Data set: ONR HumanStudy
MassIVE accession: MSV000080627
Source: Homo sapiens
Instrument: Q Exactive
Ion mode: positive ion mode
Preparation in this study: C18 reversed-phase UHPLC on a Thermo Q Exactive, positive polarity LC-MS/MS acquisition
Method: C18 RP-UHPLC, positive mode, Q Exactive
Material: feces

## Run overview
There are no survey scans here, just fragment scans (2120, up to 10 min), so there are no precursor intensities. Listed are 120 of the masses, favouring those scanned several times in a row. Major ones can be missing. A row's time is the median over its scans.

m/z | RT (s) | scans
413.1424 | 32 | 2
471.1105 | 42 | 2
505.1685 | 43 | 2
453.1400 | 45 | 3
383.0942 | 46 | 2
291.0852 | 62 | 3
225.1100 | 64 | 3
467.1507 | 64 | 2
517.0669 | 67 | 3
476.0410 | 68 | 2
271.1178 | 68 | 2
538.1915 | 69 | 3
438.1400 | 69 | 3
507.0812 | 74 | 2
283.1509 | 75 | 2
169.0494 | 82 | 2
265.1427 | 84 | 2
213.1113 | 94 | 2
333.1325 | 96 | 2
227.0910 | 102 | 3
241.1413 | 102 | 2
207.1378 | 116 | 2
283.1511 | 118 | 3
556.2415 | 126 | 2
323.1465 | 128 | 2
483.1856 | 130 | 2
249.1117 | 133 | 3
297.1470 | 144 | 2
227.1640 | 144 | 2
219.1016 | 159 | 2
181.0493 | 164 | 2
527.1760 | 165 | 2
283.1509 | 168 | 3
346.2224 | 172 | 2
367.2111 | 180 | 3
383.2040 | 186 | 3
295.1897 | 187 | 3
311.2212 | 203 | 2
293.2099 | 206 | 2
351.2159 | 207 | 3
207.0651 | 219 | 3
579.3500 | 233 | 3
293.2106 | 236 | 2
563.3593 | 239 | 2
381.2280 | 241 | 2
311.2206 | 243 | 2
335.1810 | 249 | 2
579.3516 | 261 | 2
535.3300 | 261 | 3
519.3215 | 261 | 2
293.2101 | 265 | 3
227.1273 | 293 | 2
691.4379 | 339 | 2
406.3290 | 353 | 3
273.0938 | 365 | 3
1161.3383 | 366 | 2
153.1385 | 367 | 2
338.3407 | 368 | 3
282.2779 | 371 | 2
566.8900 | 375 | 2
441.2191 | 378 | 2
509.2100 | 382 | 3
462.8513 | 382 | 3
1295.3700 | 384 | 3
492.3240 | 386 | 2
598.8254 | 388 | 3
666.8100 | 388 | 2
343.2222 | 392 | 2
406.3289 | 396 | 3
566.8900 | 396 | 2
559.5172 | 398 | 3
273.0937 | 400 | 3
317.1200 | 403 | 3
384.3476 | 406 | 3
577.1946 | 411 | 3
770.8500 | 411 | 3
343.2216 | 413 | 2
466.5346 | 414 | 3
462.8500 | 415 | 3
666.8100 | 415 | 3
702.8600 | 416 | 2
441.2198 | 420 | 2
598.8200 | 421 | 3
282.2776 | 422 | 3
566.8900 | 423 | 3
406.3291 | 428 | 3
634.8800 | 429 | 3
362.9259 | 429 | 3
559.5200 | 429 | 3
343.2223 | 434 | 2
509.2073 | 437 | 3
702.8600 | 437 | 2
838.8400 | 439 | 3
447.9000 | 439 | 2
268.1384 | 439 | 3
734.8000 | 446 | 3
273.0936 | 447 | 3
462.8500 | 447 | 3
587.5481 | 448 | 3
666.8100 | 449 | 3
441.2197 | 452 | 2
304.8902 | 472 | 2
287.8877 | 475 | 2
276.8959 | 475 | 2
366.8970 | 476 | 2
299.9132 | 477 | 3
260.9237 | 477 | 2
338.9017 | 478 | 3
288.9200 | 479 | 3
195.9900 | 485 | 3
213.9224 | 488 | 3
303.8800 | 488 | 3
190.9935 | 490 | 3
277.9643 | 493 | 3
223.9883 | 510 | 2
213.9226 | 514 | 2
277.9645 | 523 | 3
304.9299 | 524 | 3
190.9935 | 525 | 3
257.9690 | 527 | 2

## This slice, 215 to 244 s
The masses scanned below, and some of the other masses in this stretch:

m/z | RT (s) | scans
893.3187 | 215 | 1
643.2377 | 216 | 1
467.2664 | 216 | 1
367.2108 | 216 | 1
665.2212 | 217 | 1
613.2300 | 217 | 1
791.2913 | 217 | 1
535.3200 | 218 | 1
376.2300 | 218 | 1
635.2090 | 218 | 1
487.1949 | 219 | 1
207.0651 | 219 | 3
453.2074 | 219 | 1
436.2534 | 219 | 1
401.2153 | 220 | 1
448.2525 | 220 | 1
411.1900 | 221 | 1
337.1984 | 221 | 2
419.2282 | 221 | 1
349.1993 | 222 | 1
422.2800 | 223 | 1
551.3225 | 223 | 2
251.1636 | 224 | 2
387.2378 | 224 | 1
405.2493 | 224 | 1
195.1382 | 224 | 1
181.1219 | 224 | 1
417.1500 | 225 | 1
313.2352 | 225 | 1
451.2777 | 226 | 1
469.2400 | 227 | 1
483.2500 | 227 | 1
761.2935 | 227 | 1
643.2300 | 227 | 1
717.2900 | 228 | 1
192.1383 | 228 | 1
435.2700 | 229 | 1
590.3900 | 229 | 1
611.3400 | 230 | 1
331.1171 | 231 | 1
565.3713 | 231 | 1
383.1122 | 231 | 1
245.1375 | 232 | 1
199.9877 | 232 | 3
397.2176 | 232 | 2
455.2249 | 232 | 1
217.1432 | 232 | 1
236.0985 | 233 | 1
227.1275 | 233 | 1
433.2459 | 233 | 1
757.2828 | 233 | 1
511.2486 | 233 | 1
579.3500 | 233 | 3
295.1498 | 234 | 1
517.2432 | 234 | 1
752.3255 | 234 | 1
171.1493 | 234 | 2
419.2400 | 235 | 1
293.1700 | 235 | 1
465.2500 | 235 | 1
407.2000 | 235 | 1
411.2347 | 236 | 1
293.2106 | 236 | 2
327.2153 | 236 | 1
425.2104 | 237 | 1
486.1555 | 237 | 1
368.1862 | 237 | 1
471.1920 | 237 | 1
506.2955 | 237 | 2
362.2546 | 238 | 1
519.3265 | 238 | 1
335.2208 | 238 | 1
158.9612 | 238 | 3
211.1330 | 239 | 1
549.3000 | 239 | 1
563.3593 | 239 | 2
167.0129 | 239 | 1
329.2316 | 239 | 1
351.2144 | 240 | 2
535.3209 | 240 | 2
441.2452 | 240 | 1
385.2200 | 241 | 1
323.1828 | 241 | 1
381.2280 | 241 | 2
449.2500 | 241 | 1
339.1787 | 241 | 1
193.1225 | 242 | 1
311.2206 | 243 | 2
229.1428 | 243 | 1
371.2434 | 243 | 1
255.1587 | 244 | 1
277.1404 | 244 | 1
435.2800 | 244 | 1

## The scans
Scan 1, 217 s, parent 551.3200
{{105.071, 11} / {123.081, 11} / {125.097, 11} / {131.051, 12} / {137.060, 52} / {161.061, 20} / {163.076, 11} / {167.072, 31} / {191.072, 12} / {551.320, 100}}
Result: Low-mass fragments fit 125.097 C8H13O+, 123.081 C8H11O+, 105.071 C8H9+. No confident formula. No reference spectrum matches.

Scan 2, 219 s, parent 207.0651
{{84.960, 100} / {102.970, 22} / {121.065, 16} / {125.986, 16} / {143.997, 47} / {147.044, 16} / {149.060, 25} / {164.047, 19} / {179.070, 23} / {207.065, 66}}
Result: Ion formula probably C11H11O4+.

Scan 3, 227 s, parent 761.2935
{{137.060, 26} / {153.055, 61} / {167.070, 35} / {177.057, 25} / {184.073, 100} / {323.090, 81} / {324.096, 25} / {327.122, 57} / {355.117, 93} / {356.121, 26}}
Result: No confident formula. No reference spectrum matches.

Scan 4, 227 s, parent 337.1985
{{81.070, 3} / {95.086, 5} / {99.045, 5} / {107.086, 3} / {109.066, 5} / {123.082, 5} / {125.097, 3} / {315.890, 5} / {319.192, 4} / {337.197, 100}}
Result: Candidate ion formulas, none certain: C19H29O5+, score 0.68. Assuming C19H29O5+: peaks explained: 319.192 C19H27O4+, 125.097 C8H13O+, 123.082 C8H11O+, 109.066 C7H9O+, 107.086 C8H11+, 99.045 C5H7O2+, 95.086 C7H11+, 81.070 C6H9+. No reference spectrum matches.

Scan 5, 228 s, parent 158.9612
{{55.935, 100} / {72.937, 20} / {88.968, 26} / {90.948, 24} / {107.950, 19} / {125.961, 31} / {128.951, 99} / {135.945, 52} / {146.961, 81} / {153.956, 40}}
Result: Reads as inorganic or metal-containing ion. (p = 0.80)

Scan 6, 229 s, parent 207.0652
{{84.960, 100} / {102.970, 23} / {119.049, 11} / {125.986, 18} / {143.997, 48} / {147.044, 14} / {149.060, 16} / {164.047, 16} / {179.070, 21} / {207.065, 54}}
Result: Ion formula probably C11H11O4+. Much of the strong signal is not assigned to this ion.

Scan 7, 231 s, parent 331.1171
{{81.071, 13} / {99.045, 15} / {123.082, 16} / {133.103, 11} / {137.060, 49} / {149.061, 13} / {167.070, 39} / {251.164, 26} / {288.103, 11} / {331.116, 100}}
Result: Likely formula C18H18O6 ([M+H]+, ion C18H19O6+). (p = 0.76).
Peaks:
  81.071 C6H9+
  99.045 C5H7O2+
  137.060 C8H9O2+
  167.070 C9H11O3+
  331.116 precursor

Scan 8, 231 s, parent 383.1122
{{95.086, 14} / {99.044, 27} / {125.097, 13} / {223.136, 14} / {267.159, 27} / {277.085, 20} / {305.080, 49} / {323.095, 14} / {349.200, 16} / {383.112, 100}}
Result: Low-mass fragments fit 95.086 C7H11+. Candidate ion formulas, none certain: C16H24NaO7S+, score 0.10. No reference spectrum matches.

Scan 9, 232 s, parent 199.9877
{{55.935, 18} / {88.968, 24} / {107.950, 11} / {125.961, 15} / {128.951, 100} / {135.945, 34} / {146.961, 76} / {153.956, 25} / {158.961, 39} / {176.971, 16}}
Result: Reads as inorganic or metal-containing ion. (p = 0.80)

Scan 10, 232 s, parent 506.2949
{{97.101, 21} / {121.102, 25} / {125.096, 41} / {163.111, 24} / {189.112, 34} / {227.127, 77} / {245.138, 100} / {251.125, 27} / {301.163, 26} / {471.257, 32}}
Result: Ion formula probably C24H44NO10+. (p = 0.81).
Peaks:
  97.101 C7H13+
  121.102 C9H13+
  125.096 C8H13O+
  163.111 C11H15O+
  189.112 C9H17O4+
  227.127 C12H19O4+
  245.138 C12H21O5+
  301.163 C15H25O6+
  471.257 C24H39O9+ loss of H2O + NH3

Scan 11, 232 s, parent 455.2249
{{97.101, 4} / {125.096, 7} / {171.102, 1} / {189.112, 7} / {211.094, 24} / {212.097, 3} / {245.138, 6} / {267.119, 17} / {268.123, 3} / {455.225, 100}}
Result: Ion formula probably C21H36NaO9+.
Peaks:
  97.101 C7H13+
  125.096 C8H13O+
  171.102 C9H15O3+
  189.112 C9H17O4+
  211.094 C9H16NaO4+
  267.119 C12H20NaO5+
  455.225 precursor

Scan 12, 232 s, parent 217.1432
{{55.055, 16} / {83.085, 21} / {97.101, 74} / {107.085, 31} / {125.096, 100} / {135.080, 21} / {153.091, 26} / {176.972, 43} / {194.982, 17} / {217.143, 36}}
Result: [M+H]+ of C11H20O4; best candidate, uncertain: azelaic acid monoethyl ester, CCOC(=O)CCCCCCCC(=O)O. (p = 0.52).
Possible structures for C11H20O4 [M+H]+ (probability):
  azelaic acid monoethyl ester, CCOC(=O)CCCCCCCC(=O)O (0.52)
  Undecanedioic acid, O=C(O)CCCCCCCCCC(=O)O (0.03)
  other (0.45)
Peaks:
  55.055 C4H7+
  83.085 C6H11+
  97.101 C7H13+
  107.085 C8H11+
  125.096 C8H13O+ loss of C3H8O3
  135.080 C9H11O+
  153.091 C9H13O2+
  217.143 precursor

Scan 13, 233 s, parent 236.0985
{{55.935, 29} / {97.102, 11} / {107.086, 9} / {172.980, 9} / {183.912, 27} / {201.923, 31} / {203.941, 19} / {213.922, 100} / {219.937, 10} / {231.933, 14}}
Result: No confident formula. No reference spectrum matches.

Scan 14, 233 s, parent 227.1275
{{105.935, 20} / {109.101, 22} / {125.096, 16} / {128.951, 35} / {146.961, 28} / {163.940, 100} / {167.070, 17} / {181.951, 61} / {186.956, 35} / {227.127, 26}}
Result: Reads as inorganic or metal-containing ion. May be an in-source fragment. (p = 0.80)

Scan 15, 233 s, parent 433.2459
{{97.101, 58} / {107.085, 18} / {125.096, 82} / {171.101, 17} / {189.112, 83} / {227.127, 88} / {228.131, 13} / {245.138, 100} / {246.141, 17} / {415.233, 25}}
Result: Likely magnesium adduct ion: MgC18H39N3O5S+. (p = 0.54)

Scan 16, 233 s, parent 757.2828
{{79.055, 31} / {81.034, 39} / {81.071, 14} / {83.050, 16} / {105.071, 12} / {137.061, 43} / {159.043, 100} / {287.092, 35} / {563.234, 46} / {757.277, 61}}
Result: Low-mass fragments fit 105.071 C8H9+, 81.071 C6H9+, 81.034 C5H5O+, 79.055 C6H7+. No confident formula. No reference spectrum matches.

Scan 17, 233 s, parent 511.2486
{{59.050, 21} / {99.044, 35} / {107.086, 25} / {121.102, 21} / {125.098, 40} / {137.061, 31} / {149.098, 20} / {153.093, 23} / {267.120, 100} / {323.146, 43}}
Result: Ion formula probably C24H40NaO10+. (p = 0.88).
Peaks:
  59.050 C3H7O+
  99.044 C5H7O2+
  107.086 C8H11+
  121.102 C9H13+
  267.120 C12H20NaO5+
  323.146 C15H24NaO6+

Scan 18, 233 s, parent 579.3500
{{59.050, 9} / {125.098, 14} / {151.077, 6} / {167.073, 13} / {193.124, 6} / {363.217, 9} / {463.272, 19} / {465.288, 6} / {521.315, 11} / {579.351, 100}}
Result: Low-mass fragments fit 59.050 C3H7O+. No confident formula. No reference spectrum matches.

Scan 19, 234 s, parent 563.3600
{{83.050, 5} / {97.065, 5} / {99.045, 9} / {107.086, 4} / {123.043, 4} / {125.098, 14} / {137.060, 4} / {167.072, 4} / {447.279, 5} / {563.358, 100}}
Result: Low-mass fragments fit 107.086 C8H11+, 99.045 C5H7O2+. No confident formula. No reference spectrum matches.

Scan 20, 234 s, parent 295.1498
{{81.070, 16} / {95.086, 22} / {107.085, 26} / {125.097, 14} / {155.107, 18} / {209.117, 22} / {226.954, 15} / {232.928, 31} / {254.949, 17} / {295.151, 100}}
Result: Ion formula probably C14H24NaO5+. This scan alone may not settle the call. (p = 0.69).
Peaks:
  81.070 C6H9+
  95.086 C7H11+
  107.085 C8H11+
  125.097 C8H13O+
  155.107 C9H15O2+
  209.117 C12H17O3+
  295.151 precursor

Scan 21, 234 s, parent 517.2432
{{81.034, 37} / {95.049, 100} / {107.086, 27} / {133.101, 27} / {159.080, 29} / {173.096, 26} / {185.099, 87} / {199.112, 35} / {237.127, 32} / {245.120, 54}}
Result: Likely formula C28H36O9 ([M+H]+, ion C28H37O9+). (p = 0.79).
Peaks:
  81.034 C5H5O+
  95.049 C6H7O+
  107.086 C8H11+
  133.101 C10H13+
  159.080 C11H11O+
  173.096 C12H13O+
  199.112 C14H15O+
  237.127 C17H17O+

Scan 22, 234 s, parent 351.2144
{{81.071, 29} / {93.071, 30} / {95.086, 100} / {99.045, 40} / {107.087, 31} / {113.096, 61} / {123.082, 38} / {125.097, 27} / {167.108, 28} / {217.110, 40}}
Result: Ion formula probably C20H31O5+. (p = 0.86).
Peaks:
  81.071 C6H9+
  93.071 C7H9+
  95.086 C7H11+
  99.045 C5H7O2+
  107.087 C8H11+
  113.096 C7H13O+
  125.097 C8H13O+

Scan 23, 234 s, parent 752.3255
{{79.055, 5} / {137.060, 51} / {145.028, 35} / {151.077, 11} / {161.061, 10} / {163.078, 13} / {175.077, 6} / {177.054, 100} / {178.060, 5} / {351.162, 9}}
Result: Low-mass fragments fit 79.055 C6H7+. No confident formula. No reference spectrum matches.

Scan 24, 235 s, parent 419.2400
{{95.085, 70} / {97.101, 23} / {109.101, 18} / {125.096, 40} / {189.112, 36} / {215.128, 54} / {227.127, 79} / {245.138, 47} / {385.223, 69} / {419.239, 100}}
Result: Low-mass fragments fit 109.101 C8H13+, 97.101 C7H13+, 95.085 C7H11+. No confident formula. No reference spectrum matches.

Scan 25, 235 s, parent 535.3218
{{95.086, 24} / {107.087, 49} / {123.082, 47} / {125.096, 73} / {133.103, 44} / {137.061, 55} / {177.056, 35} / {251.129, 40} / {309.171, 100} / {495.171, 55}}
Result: Low-mass fragments fit 123.082 C8H11O+, 107.087 C8H11+, 95.086 C7H11+. No confident formula. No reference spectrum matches.

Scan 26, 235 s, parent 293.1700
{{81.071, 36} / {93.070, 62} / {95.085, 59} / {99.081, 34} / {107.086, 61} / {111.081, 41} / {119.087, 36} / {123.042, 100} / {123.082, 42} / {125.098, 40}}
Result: Low-mass fragments fit 123.082 C8H11O+, 111.081 C7H11O+, 107.086 C8H11+, 99.081 C6H11O+, 95.085 C7H11+, 93.070 C7H9+, 81.071 C6H9+. No confident formula. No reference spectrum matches.

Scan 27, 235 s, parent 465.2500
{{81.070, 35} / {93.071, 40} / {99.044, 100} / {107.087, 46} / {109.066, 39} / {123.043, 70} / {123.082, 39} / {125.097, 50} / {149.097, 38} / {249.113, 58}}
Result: Low-mass fragments fit 125.097 C8H13O+, 123.082 C8H11O+, 109.066 C7H9O+, 107.087 C8H11+, 93.071 C7H9+, 81.070 C6H9+. Candidate ion formulas, none certain: C25H37O8+, score 0.27. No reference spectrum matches.

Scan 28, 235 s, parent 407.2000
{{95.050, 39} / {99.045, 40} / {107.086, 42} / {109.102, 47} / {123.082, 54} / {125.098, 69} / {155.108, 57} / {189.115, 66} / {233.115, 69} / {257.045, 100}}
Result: Low-mass fragments fit 123.082 C8H11O+, 109.102 C8H13+, 107.086 C8H11+, 99.045 C5H7O2+. No confident formula. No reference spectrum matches.

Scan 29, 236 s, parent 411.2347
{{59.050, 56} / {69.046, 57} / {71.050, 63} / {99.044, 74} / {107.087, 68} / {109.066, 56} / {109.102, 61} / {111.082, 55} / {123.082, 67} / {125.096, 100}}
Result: Low-mass fragments fit 111.082 C7H11O+, 109.102 C8H13+, 109.066 C7H9O+, 107.087 C8H11+, 71.050 C4H7O+, 69.046 C3H5N2+, 59.050 C3H7O+. No confident formula. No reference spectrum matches.

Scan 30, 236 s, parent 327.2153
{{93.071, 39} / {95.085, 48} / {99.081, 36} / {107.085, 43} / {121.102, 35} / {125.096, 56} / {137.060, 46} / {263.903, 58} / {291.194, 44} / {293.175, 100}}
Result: Likely formula C18H30O5 ([M+H]+, ion C18H31O5+). (p = 0.76).
Peaks:
  93.071 C7H9+
  95.085 C7H11+
  99.081 C6H11O+
  107.085 C8H11+
  121.102 C9H13+
  125.096 C8H13O+
  137.060 C8H9O2+
  291.194 C18H27O3+ loss of 2 H2O
  293.175 C17H25O4+

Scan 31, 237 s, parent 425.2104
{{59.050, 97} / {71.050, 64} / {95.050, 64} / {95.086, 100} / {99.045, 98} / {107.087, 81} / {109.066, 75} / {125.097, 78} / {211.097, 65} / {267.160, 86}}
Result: Ion formula probably C20H34NaO8+. Another ion of the same compound would help confirm this. (p = 0.59).
Peaks:
  59.050 C3H7O+
  71.050 C4H7O+
  95.050 C6H7O+
  95.086 C7H11+
  99.045 C5H7O2+
  107.087 C8H11+
  109.066 C7H9O+
  211.097 C11H15O4+
  267.160 C15H23O4+

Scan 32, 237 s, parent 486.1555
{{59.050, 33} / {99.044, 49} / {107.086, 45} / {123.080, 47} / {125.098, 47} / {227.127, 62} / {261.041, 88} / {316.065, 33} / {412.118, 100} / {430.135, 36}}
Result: Low-mass fragments fit 107.086 C8H11+, 59.050 C3H7O+. No confident formula. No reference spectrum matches.

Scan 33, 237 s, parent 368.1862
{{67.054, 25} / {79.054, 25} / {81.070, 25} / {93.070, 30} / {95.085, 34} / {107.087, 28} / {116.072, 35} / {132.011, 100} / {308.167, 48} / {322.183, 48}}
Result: Losses from the precursor: CH2O2 to 322.183, C2H4O2 to 308.167. Low-mass fragments fit 107.087 C8H11+, 95.085 C7H11+, 93.070 C7H9+, 81.070 C6H9+, 79.054 C6H7+, 67.054 C5H7+. No confident formula. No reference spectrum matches.

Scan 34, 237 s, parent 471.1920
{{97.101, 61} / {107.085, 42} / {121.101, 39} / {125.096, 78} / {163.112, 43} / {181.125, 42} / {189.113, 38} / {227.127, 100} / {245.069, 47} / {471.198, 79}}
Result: Low-mass fragments fit 121.101 C9H13+, 107.085 C8H11+, 97.101 C7H13+. No confident formula. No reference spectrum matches.

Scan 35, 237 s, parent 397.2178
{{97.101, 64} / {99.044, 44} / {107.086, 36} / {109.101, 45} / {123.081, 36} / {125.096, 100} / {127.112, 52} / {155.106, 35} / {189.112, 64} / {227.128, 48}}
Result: Low-mass fragments fit 109.101 C8H13+, 107.086 C8H11+, 97.101 C7H13+. Candidate ion formulas, none certain: C16H33N2O9+, score 0.10. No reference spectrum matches.

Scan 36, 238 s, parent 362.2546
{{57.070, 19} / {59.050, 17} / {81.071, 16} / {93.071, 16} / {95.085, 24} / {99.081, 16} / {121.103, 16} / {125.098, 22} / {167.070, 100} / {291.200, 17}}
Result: Likely formula C18H32O6 ([M+NH4]+, ion C18H36NO6+). This scan alone may not settle the call. (p = 0.92).
Possible structures for C18H32O6 [M+NH4]+ (probability):
  delta14-10-PhytoF, CCC(O)C=CC1OC(C(O)CCCCCCCC(=O)O)CC1O (0.05)
  delta14-9-PhytoF, CCC(O)C=CC(O)C1CC(O)C(CCCCCCCC(=O)O)O1 (0.05)
  FA 18:2+4O, CCC(O)C1CC(O)C(C=CC(O)CCCCCCCC(=O)O)O1 (0.03)
  other (0.87)
Peaks:
  57.070 C4H9+
  59.050 C3H7O+
  81.071 C6H9+
  93.071 C7H9+
  95.085 C7H11+
  99.081 C6H11O+
  167.070 C9H11O3+

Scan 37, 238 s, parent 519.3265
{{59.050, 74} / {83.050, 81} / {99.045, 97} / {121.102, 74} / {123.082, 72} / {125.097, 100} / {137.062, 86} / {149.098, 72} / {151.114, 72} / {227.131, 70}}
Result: Ion formula probably C30H47O7+. This scan alone may not settle the call. (p = 0.76).
Possible structures for C30H46O7 [M+H]+ (probability):
  Cucurbitacin F, CC(C)(O)C=CC(=O)C(C)(O)C1C(O)CC2(C)C3CC=C4C(CC(O)C(O)C4(C)C)C3(C)C(=O)CC12C (0.11)
  other (0.89)
Peaks:
  59.050 C3H7O+
  83.050 C5H7O+
  99.045 C5H7O2+
  121.102 C9H13+
  123.082 C8H11O+

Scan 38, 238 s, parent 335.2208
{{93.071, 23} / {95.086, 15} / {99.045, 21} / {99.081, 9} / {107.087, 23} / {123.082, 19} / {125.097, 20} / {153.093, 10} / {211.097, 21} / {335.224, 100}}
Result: Likely formula C20H30O4 ([M+H]+, ion C20H31O4+). (p = 0.84).
Peaks:
  93.071 C7H9+
  95.086 C7H11+
  99.045 C5H7O2+
  99.081 C6H11O+
  107.087 C8H11+
  125.097 C8H13O+
  211.097 C11H15O4+
  335.224 precursor

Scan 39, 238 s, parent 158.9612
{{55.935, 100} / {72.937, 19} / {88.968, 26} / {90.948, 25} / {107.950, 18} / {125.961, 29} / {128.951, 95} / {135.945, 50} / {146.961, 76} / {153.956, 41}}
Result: Reads as inorganic or metal-containing ion. (p = 0.80)

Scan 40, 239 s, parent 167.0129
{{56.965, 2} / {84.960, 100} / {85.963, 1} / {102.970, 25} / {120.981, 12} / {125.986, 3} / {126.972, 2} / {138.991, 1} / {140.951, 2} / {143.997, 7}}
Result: Reads as inorganic or metal-containing ion. (p = 0.80)

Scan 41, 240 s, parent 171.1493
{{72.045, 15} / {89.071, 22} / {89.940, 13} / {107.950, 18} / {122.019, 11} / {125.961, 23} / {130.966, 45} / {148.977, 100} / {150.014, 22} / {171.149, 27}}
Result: Ion formula probably C9H19N2O+. Much of the strong signal is not assigned to this ion.

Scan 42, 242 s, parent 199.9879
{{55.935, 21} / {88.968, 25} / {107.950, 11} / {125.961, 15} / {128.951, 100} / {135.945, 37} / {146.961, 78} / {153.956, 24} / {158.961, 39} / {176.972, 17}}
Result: Reads as inorganic or metal-containing ion. (p = 0.80)

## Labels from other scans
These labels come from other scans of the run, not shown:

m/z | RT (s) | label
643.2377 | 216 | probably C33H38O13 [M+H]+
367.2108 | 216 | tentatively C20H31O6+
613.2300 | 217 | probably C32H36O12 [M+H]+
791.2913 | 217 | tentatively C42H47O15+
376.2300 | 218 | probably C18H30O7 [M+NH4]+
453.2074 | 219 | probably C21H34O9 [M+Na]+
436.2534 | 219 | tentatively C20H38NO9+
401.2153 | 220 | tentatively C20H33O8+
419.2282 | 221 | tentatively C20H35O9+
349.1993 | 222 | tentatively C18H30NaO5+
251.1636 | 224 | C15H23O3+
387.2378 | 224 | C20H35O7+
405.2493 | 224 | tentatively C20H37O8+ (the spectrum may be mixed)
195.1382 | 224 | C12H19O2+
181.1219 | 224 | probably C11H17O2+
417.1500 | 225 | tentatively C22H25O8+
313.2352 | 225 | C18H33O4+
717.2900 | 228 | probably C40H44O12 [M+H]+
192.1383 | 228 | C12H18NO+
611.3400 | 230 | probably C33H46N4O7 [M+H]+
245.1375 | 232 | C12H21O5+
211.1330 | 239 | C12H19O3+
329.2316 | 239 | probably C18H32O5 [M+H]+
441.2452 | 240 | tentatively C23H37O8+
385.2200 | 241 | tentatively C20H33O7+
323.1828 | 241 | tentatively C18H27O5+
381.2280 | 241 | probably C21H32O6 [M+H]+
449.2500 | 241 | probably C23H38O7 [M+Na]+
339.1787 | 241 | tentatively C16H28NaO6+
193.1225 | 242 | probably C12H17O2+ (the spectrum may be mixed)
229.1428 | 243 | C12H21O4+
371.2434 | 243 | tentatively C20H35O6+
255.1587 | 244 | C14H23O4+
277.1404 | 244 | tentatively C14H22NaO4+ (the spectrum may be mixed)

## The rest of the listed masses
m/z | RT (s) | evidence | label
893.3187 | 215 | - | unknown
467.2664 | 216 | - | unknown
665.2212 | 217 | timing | probably [M+Na]+ of the molecule that gives 643.2377 (C33H38O13)
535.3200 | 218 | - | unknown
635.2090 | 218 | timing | probably [M+Na]+ of the molecule that gives 613.2300 (C32H36O12)
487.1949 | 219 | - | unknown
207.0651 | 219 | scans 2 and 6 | tentatively C11H11O4+
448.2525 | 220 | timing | probably [M+NH4]+ of the molecule that gives 453.2074 (C21H34O9)
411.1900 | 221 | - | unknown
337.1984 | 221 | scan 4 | unknown
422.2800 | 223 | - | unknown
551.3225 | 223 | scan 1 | unknown
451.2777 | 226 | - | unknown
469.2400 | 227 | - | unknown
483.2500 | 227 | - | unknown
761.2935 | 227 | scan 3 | unknown
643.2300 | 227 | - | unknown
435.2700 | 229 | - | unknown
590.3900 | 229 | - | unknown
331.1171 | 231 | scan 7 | probably C18H18O6 [M+H]+
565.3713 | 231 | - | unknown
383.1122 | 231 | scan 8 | unknown
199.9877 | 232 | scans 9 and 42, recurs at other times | probably an inorganic or metal-containing ion (perhaps background, or a peak's tail)
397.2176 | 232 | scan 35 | unknown
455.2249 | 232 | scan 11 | tentatively C21H36NaO9+
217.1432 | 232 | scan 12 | tentatively azelaic acid monoethyl ester, C11H20O4 [M+H]+
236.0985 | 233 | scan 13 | unknown
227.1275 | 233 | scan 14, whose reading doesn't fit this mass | unknown
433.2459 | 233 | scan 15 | probably a magnesium adduct ion
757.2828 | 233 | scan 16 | unknown
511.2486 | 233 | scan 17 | tentatively C24H40NaO10+
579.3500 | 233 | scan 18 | unknown
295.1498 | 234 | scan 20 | tentatively C14H24NaO5+
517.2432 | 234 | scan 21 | probably C28H36O9 [M+H]+
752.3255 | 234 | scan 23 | unknown
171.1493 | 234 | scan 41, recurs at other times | tentatively C9H19N2O+ (the spectrum may be mixed) (perhaps background, or a peak's tail)
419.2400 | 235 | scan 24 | unknown
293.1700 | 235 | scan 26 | unknown
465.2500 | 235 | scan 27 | unknown
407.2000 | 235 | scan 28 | unknown
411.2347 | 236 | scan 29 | unknown
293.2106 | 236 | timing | probably [M+H-2H2O]+ of the molecule that gives 329.2316 (C18H32O5)
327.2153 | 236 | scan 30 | probably C18H30O5 [M+H]+
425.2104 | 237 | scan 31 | tentatively C20H34NaO8+
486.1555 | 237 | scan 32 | unknown
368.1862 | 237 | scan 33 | unknown
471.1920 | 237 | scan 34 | unknown
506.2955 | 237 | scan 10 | tentatively C24H44NO10+
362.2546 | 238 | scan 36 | probably C18H32O6 [M+NH4]+
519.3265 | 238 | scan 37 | tentatively C30H47O7+
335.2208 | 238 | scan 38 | probably C20H30O4 [M+H]+
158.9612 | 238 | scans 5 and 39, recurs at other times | probably an inorganic or metal-containing ion (perhaps background, or a peak's tail)
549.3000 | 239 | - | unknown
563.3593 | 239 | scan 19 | unknown
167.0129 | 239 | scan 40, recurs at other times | probably an inorganic or metal-containing ion (perhaps background, or a peak's tail)
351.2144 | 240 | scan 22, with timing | tentatively C20H31O5+, though it may just be [M+Na]+ of the molecule that gives 329.2316 (C18H32O5)
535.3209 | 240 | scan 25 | unknown
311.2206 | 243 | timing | probably [M+H-H2O]+ of the molecule that gives 329.2316 (C18H32O5)
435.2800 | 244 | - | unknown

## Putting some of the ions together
- At 216 s, 2 masses probably come from one molecule, C33H38O13: 643.2377 [M+H]+ and 665.2212 [M+Na]+.
- At 217 s, 2 masses probably come from one molecule, C32H36O12: 613.2300 [M+H]+ and 635.2090 [M+Na]+.
- At 219 s, 2 masses probably come from one molecule, C21H34O9: 453.2074 [M+Na]+ and 448.2525 [M+NH4]+.
- At 239 s, 3 masses probably come from one molecule, C18H32O5: 329.2316 [M+H]+, 311.2206 [M+H-H2O]+ and 293.2106 [M+H-2H2O]+.